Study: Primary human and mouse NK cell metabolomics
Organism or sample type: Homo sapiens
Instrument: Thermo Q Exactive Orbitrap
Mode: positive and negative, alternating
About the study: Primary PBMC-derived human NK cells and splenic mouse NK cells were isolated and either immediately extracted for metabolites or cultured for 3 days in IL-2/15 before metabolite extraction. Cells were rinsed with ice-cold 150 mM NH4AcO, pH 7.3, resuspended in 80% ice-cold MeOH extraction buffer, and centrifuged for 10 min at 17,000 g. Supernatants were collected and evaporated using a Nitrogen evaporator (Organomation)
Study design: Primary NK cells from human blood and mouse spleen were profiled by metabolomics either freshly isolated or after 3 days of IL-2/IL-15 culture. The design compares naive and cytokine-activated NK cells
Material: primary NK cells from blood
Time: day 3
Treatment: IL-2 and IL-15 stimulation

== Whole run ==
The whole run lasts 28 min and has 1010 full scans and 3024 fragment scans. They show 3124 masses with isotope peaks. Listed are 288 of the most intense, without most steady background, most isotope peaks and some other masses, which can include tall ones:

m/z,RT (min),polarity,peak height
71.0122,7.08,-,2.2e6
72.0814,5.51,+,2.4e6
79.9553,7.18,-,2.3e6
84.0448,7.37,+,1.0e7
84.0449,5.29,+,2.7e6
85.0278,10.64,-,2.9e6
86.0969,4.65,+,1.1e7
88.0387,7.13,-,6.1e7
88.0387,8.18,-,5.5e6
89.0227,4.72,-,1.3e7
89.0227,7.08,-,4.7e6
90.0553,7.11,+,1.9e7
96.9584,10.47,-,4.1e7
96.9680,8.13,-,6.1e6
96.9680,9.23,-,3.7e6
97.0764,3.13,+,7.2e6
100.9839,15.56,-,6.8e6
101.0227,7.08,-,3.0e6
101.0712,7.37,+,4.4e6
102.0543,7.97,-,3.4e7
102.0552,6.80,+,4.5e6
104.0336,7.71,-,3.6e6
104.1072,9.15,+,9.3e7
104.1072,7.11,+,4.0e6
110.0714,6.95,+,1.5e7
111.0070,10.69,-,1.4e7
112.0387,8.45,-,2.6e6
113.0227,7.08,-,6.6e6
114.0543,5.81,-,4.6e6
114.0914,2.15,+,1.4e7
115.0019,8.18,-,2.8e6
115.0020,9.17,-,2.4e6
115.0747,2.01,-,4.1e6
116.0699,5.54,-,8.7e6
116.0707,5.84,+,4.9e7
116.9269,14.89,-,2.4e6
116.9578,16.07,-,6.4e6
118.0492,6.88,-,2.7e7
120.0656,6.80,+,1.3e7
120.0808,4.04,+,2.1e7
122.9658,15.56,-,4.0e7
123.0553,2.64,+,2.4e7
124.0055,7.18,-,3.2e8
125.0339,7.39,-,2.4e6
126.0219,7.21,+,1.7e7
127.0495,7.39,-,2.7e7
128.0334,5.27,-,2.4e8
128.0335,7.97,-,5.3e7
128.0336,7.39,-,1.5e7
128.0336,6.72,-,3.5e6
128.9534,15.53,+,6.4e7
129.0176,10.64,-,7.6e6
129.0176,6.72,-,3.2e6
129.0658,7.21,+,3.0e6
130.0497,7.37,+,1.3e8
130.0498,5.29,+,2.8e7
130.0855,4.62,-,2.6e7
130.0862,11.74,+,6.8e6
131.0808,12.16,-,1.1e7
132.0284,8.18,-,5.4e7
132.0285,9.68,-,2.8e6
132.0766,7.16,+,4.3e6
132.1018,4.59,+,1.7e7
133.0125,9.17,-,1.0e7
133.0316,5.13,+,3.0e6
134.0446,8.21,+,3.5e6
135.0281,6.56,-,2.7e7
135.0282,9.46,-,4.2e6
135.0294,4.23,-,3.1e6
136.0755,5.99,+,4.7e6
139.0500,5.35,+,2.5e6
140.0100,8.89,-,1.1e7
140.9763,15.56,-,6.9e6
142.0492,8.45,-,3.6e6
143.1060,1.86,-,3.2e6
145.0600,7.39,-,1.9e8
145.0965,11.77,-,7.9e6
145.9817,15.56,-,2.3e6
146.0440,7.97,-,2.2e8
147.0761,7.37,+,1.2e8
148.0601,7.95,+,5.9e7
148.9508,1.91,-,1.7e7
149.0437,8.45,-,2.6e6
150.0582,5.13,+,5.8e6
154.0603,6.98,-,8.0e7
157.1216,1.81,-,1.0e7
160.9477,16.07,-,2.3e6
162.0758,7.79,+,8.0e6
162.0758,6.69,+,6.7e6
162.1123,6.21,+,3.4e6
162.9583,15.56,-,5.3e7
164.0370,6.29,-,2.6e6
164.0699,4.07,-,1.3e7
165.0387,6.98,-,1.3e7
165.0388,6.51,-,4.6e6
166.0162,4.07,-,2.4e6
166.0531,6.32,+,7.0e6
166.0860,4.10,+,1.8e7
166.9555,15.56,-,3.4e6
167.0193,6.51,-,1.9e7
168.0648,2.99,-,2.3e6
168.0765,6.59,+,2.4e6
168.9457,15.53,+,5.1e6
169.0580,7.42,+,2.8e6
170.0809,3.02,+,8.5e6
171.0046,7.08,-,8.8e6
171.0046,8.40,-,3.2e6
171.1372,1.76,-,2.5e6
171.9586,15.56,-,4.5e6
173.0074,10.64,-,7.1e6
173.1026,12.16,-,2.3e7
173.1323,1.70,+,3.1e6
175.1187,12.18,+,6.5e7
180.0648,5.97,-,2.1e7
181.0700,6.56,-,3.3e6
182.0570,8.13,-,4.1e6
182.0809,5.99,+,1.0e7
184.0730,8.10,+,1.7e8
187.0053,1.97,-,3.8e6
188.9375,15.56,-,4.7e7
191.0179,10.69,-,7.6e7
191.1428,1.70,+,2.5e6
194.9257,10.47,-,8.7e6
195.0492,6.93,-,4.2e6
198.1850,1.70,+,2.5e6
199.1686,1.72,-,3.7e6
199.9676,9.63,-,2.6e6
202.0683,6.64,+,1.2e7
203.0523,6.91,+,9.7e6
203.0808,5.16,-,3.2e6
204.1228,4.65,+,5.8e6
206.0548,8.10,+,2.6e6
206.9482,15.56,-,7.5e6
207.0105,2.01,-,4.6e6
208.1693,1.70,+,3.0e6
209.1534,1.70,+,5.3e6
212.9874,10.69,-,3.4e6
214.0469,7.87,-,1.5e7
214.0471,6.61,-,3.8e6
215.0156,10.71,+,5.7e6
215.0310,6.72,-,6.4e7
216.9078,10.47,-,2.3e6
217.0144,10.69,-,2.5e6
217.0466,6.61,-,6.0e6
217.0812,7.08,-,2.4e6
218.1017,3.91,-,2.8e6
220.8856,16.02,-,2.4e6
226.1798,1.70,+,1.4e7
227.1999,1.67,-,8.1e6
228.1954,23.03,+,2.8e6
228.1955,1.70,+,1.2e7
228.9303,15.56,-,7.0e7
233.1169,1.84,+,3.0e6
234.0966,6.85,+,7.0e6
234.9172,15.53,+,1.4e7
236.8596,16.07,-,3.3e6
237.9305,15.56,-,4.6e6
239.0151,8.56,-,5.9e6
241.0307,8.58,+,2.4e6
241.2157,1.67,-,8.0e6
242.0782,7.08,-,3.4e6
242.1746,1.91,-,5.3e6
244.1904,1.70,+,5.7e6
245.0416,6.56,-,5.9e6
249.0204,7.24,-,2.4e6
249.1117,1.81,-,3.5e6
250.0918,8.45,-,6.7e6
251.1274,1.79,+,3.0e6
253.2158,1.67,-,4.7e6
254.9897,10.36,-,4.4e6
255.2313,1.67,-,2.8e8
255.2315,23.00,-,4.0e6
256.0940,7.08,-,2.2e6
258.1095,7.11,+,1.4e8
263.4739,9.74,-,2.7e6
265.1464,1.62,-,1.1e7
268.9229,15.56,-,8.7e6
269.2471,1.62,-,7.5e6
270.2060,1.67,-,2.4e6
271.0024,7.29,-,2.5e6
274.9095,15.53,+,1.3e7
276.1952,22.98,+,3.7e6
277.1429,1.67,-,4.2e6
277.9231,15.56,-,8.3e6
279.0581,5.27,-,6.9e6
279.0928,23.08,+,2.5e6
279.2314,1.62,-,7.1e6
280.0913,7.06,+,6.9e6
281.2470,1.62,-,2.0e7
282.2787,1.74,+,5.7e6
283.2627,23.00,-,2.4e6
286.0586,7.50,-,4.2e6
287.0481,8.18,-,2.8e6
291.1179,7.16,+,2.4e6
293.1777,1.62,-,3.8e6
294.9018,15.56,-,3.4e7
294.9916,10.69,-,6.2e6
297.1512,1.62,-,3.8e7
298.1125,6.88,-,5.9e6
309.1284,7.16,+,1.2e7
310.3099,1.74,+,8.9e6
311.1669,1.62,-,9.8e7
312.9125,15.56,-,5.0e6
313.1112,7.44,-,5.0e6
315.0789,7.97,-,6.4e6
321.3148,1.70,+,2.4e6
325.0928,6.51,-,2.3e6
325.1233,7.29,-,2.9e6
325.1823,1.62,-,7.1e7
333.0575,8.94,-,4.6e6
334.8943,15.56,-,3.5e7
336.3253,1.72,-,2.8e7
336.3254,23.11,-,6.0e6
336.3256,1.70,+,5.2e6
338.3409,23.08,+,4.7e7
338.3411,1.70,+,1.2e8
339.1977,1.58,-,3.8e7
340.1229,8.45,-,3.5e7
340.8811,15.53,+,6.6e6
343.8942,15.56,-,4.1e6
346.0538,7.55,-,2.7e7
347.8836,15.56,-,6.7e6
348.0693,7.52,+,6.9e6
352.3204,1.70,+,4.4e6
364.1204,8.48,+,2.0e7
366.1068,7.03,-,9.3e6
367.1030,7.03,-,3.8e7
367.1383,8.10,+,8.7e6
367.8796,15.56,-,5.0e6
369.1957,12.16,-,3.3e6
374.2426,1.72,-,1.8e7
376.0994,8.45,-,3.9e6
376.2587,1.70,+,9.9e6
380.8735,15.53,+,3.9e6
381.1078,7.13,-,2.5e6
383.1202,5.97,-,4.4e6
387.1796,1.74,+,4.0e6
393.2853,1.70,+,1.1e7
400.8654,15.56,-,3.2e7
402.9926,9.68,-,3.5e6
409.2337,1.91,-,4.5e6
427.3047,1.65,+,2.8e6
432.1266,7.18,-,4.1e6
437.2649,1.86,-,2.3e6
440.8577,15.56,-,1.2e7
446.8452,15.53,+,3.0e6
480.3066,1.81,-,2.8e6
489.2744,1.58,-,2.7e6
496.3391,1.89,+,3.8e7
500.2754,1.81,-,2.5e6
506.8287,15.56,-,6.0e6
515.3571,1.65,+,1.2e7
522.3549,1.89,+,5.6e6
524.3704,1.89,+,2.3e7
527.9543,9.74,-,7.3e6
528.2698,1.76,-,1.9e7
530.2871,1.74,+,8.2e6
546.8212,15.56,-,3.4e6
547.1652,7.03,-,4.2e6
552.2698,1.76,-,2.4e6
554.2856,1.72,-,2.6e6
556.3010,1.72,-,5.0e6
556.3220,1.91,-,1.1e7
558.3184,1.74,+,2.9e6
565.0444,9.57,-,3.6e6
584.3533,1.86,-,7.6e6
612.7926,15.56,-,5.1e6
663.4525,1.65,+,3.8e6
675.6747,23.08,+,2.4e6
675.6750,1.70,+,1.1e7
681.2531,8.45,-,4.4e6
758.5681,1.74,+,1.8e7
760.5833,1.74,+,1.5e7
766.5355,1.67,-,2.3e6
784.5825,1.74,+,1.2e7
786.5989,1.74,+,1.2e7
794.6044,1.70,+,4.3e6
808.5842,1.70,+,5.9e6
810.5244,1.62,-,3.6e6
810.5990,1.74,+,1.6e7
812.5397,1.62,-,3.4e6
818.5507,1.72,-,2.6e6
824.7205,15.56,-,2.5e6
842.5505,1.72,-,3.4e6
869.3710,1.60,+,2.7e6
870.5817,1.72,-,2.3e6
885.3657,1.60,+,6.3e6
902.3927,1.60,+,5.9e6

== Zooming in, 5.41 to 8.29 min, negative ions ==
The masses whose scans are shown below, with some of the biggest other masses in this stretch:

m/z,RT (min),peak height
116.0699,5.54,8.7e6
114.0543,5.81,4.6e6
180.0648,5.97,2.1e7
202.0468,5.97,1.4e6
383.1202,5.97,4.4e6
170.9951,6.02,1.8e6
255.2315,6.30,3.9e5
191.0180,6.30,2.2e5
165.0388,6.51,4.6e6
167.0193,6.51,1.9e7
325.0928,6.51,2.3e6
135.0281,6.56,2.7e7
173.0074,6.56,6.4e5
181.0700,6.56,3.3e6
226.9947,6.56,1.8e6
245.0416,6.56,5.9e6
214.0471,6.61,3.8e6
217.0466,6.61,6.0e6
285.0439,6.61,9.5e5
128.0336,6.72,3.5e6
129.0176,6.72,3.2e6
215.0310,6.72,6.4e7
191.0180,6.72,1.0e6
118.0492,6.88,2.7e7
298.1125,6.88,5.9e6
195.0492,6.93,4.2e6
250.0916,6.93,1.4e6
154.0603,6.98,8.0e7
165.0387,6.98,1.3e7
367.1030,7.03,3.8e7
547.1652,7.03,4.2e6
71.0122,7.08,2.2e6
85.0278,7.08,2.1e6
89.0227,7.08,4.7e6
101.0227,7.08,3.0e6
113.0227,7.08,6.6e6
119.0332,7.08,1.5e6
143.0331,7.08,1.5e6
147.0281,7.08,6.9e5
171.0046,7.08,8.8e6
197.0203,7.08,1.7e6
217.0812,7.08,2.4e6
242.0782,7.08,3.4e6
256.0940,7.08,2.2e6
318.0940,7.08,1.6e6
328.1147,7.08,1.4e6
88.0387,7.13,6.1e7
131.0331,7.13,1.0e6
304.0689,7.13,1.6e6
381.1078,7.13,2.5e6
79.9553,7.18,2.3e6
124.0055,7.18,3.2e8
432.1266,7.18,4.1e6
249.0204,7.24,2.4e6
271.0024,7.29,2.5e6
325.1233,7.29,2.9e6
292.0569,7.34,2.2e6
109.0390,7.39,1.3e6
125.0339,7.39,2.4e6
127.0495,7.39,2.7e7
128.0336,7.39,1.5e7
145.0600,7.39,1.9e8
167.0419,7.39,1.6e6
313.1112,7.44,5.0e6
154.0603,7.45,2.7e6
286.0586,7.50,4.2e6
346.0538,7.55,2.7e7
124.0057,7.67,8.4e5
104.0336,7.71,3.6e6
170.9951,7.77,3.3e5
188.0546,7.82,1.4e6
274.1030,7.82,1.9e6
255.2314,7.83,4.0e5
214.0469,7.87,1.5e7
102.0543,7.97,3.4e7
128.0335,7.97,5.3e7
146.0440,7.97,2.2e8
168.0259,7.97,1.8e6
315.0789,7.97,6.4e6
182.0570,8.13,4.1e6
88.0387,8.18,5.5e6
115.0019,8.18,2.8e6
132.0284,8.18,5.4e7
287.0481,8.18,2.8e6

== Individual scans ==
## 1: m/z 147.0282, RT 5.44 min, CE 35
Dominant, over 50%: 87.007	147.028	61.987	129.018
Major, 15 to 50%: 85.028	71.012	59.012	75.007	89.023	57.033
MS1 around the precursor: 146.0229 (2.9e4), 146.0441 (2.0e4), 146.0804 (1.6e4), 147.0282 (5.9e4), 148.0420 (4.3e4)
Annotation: Neutral losses: H2O to 129.018, C2H4O2 to 87.007.

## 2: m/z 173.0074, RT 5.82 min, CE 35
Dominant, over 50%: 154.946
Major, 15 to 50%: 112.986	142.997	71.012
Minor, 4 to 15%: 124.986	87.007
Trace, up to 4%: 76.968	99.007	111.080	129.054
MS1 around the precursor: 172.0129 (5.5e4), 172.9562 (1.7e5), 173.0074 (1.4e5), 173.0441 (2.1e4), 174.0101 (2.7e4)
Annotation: Unknown. The spectrum may be mixed.

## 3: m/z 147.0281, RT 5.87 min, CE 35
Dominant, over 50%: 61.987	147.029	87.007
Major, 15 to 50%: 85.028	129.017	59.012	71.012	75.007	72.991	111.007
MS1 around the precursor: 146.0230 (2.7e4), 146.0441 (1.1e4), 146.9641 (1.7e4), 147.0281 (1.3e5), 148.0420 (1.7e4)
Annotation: Neutral losses: H2O to 129.017, 2 H2O to 111.007, C2H4O2 to 87.007.

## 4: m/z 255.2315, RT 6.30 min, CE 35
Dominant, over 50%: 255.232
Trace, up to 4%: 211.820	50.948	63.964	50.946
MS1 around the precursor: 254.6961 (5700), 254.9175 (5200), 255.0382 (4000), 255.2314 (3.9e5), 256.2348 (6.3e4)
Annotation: Best ion formula, uncertain: C16H31O2-.

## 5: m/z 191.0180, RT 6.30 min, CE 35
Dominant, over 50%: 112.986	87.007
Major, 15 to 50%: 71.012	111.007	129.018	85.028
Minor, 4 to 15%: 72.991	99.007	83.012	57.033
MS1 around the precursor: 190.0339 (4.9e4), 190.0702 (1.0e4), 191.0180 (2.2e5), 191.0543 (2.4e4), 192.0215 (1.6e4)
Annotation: Best ion formula, uncertain: C6H7O7-. This spectrum alone may not be enough to confirm it. Much of the strong signal is not assigned to this ion.

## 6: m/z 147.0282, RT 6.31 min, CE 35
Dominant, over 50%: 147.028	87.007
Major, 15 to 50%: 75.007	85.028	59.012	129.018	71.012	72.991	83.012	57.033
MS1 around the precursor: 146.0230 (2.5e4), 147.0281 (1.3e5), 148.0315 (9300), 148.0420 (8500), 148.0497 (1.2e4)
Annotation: Neutral losses: H2O to 129.018, C2H4O2 to 87.007, CH2O2 + H2O to 83.012.

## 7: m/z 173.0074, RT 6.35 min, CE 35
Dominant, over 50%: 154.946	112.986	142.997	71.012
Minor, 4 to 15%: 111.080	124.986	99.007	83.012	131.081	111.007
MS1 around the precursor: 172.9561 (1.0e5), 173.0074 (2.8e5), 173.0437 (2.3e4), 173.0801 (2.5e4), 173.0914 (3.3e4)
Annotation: The ion is C6H5O6-. A better scan would help confirm this. Much of the strong signal is not assigned to this ion.

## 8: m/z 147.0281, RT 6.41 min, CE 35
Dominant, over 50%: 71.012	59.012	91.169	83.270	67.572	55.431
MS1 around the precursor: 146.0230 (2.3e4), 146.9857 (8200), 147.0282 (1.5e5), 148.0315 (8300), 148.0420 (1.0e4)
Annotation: The ion is C5H7O5-. A better scan would help confirm this. Much of the strong signal is not assigned to this ion.

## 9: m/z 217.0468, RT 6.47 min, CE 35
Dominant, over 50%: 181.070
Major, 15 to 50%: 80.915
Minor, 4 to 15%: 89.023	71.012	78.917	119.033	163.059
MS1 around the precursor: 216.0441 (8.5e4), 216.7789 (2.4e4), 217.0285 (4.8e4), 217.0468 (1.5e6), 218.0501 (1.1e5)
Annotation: [M+Cl]- of C6H14O6; a weak lead is Mannitol, OCC(O)C(O)C(O)C(O)CO or something close to it.

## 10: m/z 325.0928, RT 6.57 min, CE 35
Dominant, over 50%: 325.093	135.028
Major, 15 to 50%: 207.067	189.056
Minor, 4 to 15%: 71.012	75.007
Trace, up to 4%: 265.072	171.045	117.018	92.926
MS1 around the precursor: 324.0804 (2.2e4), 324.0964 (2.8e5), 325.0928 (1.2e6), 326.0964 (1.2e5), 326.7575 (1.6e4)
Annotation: Candidate ion formulas, none certain: C16H13N4O4-, score 0.28.

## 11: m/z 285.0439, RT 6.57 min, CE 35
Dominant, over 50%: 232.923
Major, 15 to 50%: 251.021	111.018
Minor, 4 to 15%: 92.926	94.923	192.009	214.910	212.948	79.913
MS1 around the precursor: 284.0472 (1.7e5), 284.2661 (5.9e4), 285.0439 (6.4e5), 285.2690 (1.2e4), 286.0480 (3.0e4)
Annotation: Likely inorganic or metal-containing ion.

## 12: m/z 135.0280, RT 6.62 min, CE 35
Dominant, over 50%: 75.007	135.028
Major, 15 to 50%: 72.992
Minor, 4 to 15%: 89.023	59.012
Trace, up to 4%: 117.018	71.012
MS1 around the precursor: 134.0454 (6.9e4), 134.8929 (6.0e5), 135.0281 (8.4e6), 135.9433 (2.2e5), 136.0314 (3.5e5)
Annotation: Neutral losses: CH2O2 to 89.023, C2H4O2 to 75.007.

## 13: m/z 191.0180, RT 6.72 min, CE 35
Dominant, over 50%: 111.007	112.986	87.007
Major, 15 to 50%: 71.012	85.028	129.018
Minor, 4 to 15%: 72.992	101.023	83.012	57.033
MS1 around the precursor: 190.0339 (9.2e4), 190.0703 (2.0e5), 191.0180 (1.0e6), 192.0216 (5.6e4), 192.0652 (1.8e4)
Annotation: The ion is C6H7O7-. A better scan would help confirm this. Much of the strong signal is not assigned to this ion.

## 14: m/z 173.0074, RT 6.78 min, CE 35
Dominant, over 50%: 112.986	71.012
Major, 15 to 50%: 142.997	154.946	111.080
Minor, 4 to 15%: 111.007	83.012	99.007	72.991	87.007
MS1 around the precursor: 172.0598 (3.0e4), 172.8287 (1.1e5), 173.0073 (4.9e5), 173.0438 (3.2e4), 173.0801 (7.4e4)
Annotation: Best ion formula, uncertain: C6H5O6-. Another ion of the same compound would help confirm this. Much of the strong signal is not assigned to this ion.

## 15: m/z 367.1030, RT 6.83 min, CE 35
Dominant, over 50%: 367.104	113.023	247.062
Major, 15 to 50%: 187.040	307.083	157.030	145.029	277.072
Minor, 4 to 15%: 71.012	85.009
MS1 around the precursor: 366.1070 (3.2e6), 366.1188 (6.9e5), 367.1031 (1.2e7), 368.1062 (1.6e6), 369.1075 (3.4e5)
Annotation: Neutral losses: C2H4O2 to 307.083, C6H12O6 to 187.040.

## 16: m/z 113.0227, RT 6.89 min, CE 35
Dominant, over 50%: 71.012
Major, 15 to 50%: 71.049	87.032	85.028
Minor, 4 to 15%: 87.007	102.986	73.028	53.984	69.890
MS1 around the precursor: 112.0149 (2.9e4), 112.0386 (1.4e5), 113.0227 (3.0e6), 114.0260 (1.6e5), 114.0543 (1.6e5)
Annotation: Neutral losses: CO to 85.028, C2H2O to 71.012.

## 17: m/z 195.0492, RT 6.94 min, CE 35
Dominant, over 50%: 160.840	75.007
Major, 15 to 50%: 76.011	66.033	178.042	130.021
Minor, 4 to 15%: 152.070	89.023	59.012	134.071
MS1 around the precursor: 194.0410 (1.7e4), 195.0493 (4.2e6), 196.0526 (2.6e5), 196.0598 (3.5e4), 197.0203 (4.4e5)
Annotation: The ion is C6H11O7-. Much of the strong signal is not assigned to this ion.

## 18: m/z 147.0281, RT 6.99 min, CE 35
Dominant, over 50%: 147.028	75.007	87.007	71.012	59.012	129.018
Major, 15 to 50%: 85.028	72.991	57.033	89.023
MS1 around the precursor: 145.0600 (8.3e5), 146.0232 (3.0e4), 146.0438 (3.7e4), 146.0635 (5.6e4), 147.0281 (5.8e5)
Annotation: Neutral losses: H2O to 129.018, C2H4O2 to 87.007.

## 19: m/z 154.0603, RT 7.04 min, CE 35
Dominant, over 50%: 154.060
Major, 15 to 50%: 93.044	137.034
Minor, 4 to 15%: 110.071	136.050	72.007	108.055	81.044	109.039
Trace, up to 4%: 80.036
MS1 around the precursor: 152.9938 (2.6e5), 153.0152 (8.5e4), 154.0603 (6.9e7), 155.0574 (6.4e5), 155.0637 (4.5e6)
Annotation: Neutral losses: NH3 to 137.034, H2O to 136.050, CO2 to 110.071, CH2O2 to 108.055.

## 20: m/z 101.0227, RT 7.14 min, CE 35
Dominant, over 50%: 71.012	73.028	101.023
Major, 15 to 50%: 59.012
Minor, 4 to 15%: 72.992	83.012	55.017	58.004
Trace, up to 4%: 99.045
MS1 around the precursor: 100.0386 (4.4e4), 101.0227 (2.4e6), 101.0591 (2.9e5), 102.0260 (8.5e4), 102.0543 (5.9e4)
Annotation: Neutral losses: CO to 73.028, CH2O to 71.012, C2H2O to 59.012.

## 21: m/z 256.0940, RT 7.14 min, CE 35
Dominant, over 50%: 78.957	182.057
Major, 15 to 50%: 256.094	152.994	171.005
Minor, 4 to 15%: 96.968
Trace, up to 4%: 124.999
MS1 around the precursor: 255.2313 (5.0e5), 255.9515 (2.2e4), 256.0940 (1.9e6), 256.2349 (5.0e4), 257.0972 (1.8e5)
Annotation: The ion is C8H19NO6P-. Much of the strong signal is not assigned to this ion.

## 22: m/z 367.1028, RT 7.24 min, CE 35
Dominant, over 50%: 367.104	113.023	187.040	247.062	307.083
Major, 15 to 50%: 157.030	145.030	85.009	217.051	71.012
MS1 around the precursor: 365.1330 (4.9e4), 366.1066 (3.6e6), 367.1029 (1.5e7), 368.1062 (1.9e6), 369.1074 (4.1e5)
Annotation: Neutral losses: C2H4O2 to 307.083, C6H12O6 to 187.040.

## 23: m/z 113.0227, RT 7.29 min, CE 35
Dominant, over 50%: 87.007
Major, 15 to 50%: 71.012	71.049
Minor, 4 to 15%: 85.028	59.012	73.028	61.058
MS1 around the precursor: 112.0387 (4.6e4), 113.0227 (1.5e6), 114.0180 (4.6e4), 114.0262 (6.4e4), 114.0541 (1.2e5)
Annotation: Neutral losses: CO to 85.028, C2H2O to 71.012.

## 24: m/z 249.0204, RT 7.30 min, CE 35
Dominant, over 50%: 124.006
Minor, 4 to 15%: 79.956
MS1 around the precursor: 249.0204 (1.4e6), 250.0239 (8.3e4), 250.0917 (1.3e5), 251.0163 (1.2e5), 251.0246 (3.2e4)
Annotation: Best ion formula, uncertain: C4H13N2O6S2-. Much of the strong signal is not assigned to this ion.

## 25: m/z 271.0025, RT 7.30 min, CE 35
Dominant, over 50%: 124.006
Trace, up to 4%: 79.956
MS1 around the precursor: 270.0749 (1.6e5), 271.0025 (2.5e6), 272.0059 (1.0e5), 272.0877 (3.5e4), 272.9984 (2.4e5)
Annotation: Best ion formula, uncertain: C4H12N2NaO6S2-. Another ion of the same compound would help confirm this. Much of the strong signal is not assigned to this ion.

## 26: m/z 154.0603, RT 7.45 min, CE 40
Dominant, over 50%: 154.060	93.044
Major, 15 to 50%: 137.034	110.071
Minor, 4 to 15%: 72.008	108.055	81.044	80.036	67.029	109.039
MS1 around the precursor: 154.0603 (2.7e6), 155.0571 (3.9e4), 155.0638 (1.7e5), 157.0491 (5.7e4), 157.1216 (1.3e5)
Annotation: Neutral losses: NH3 to 137.034, CO2 to 110.071, CH2O2 to 108.055.

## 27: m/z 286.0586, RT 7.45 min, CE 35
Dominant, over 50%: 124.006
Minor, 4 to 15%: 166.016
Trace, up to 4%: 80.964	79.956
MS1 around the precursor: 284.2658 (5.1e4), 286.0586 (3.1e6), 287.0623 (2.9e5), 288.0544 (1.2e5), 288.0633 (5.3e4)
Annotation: Ion C8H16NO8S-, likely [M-H]- of C8H17NO8S; structure open.
Peak formulas, by exact mass: 166.016 C7H4NO4-

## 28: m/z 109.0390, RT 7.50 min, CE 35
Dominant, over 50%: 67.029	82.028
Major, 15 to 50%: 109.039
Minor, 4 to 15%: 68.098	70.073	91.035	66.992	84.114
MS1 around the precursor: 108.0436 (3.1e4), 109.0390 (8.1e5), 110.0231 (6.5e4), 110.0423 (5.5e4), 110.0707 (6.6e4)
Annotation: Neutral losses: HCN to 82.028, C2H2O to 67.029.

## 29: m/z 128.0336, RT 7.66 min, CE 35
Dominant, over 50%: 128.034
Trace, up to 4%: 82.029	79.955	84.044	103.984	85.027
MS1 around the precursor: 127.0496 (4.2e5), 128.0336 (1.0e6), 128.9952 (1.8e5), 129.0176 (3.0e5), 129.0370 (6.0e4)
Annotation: Neutral losses: HNCO to 85.027, CO2 to 84.044, CH2O2 to 82.029.

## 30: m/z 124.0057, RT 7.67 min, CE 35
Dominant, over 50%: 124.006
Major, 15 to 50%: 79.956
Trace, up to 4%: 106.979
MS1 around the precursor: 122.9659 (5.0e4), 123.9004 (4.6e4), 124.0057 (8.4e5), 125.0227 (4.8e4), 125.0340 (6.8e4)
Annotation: Likely inorganic or metal-containing ion. A better scan would help confirm this.

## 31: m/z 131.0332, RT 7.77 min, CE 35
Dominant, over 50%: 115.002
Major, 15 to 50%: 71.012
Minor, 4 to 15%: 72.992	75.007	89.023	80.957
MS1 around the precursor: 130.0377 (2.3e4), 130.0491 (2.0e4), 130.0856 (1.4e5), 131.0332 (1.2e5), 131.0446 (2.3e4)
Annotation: The ion is C5H7O4-. Much of the strong signal is not assigned to this ion.

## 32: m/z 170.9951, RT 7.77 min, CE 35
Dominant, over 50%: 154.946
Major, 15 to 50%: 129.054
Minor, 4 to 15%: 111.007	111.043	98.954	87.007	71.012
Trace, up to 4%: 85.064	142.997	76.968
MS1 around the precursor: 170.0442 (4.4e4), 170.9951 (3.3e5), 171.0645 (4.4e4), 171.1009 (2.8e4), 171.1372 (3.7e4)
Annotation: Likely inorganic or metal-containing ion.

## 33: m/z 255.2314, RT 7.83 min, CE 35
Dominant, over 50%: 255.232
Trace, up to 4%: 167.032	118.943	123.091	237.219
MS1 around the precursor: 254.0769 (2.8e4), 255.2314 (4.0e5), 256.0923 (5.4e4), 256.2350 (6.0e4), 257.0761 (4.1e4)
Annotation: Best ion formula, uncertain: C16H31O2-.

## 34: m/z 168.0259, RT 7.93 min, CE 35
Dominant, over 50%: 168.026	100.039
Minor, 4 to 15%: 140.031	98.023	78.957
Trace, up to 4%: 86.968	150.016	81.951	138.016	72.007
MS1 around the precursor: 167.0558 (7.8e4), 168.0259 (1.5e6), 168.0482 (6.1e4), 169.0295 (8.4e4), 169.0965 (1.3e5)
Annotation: Reads as salt cluster ion (C5H7NO4Na-).

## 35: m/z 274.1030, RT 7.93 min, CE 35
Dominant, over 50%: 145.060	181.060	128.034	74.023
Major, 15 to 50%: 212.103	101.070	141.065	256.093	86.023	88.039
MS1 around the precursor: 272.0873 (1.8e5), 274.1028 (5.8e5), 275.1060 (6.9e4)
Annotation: The ion is C10H16N3O6-.

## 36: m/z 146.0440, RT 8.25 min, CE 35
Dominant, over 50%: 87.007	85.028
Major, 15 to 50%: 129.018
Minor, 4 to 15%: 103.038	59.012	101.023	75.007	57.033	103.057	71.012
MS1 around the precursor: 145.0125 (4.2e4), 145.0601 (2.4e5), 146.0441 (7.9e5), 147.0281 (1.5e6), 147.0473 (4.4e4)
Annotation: Neutral losses: NH3 to 129.018, HNCO to 103.038.

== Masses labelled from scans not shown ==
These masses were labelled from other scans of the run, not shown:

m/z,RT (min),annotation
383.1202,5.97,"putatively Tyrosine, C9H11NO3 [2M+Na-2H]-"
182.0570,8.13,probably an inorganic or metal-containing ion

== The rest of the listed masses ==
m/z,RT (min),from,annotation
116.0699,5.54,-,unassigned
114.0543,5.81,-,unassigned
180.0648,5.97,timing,probably [M-H]- of the molecule that gives 383.1202 (putatively Tyrosine)
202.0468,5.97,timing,probably [M+Na-2H]- of the molecule that gives 383.1202 (putatively Tyrosine)
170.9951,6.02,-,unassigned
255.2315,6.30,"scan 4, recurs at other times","tentatively C16H31O2- (perhaps background, or a peak's tail)"
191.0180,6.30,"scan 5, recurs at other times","tentatively C6H7O7- (the spectrum may be mixed) (perhaps background, or a peak's tail)"
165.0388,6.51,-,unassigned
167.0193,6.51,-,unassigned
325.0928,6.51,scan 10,unassigned
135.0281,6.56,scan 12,unassigned
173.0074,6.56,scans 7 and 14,probably C6H5O6- (the spectrum may be mixed)
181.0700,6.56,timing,probably [M-H]- of the molecule that gives 217.0466 (tentatively Mannitol or an isomer)
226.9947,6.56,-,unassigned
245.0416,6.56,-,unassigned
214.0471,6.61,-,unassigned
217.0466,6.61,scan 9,"tentatively Mannitol or an isomer, C6H14O6 [M+Cl]-"
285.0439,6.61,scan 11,probably an inorganic or metal-containing ion
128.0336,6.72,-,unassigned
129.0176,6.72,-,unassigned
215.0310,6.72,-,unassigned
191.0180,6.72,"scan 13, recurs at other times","probably C6H7O7- (the spectrum may be mixed) (perhaps background, or a peak's tail)"
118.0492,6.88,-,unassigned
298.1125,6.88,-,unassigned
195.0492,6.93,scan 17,probably C6H11O7- (the spectrum may be mixed)
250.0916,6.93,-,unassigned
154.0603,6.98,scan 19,unassigned
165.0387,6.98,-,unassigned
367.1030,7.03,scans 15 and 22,unassigned
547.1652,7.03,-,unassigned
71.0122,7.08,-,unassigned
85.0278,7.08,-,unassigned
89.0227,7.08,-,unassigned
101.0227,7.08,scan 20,unassigned
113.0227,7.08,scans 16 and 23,unassigned
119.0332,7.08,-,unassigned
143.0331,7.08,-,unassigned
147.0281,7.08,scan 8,probably C5H7O5- (the spectrum may be mixed)
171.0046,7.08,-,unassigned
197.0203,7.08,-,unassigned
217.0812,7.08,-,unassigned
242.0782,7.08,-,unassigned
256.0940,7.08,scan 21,probably C8H19NO6P- (the spectrum may be mixed)
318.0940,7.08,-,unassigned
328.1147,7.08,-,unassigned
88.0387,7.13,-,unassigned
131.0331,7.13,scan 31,probably C5H7O4- (the spectrum may be mixed)
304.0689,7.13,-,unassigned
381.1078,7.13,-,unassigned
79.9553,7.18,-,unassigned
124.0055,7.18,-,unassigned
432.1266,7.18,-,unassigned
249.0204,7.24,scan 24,tentatively C4H13N2O6S2- (the spectrum may be mixed)
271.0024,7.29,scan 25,tentatively C4H12N2NaO6S2- (the spectrum may be mixed)
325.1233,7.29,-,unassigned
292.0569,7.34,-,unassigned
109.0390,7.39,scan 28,unassigned
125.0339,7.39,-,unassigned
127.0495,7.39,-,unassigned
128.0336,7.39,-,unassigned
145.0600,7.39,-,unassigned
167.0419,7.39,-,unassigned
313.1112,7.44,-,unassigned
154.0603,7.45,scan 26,unassigned
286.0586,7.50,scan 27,probably C8H17NO8S [M-H]-
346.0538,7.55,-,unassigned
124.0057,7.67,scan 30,probably an inorganic or metal-containing ion
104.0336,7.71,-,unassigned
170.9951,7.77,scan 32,probably an inorganic or metal-containing ion
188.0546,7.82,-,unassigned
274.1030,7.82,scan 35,probably C10H16N3O6-
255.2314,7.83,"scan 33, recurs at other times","tentatively C16H31O2- (perhaps background, or a peak's tail)"
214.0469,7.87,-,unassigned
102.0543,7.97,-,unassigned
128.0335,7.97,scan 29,unassigned
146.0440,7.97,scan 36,unassigned
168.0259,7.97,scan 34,probably a salt cluster ion
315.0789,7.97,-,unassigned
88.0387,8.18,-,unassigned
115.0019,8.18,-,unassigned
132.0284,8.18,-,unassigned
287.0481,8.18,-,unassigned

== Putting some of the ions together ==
- At 5.97 min, 3 masses probably come from one molecule, putatively Tyrosine (C9H11NO3): 383.1202 [2M+Na-2H]-, 180.0648 [M-H]- and 202.0468 [M+Na-2H]-.
- At 6.61 min, 2 masses probably come from one molecule, tentatively Mannitol or an isomer (C6H14O6): 217.0466 [M+Cl]- and 181.0700 [M-H]-.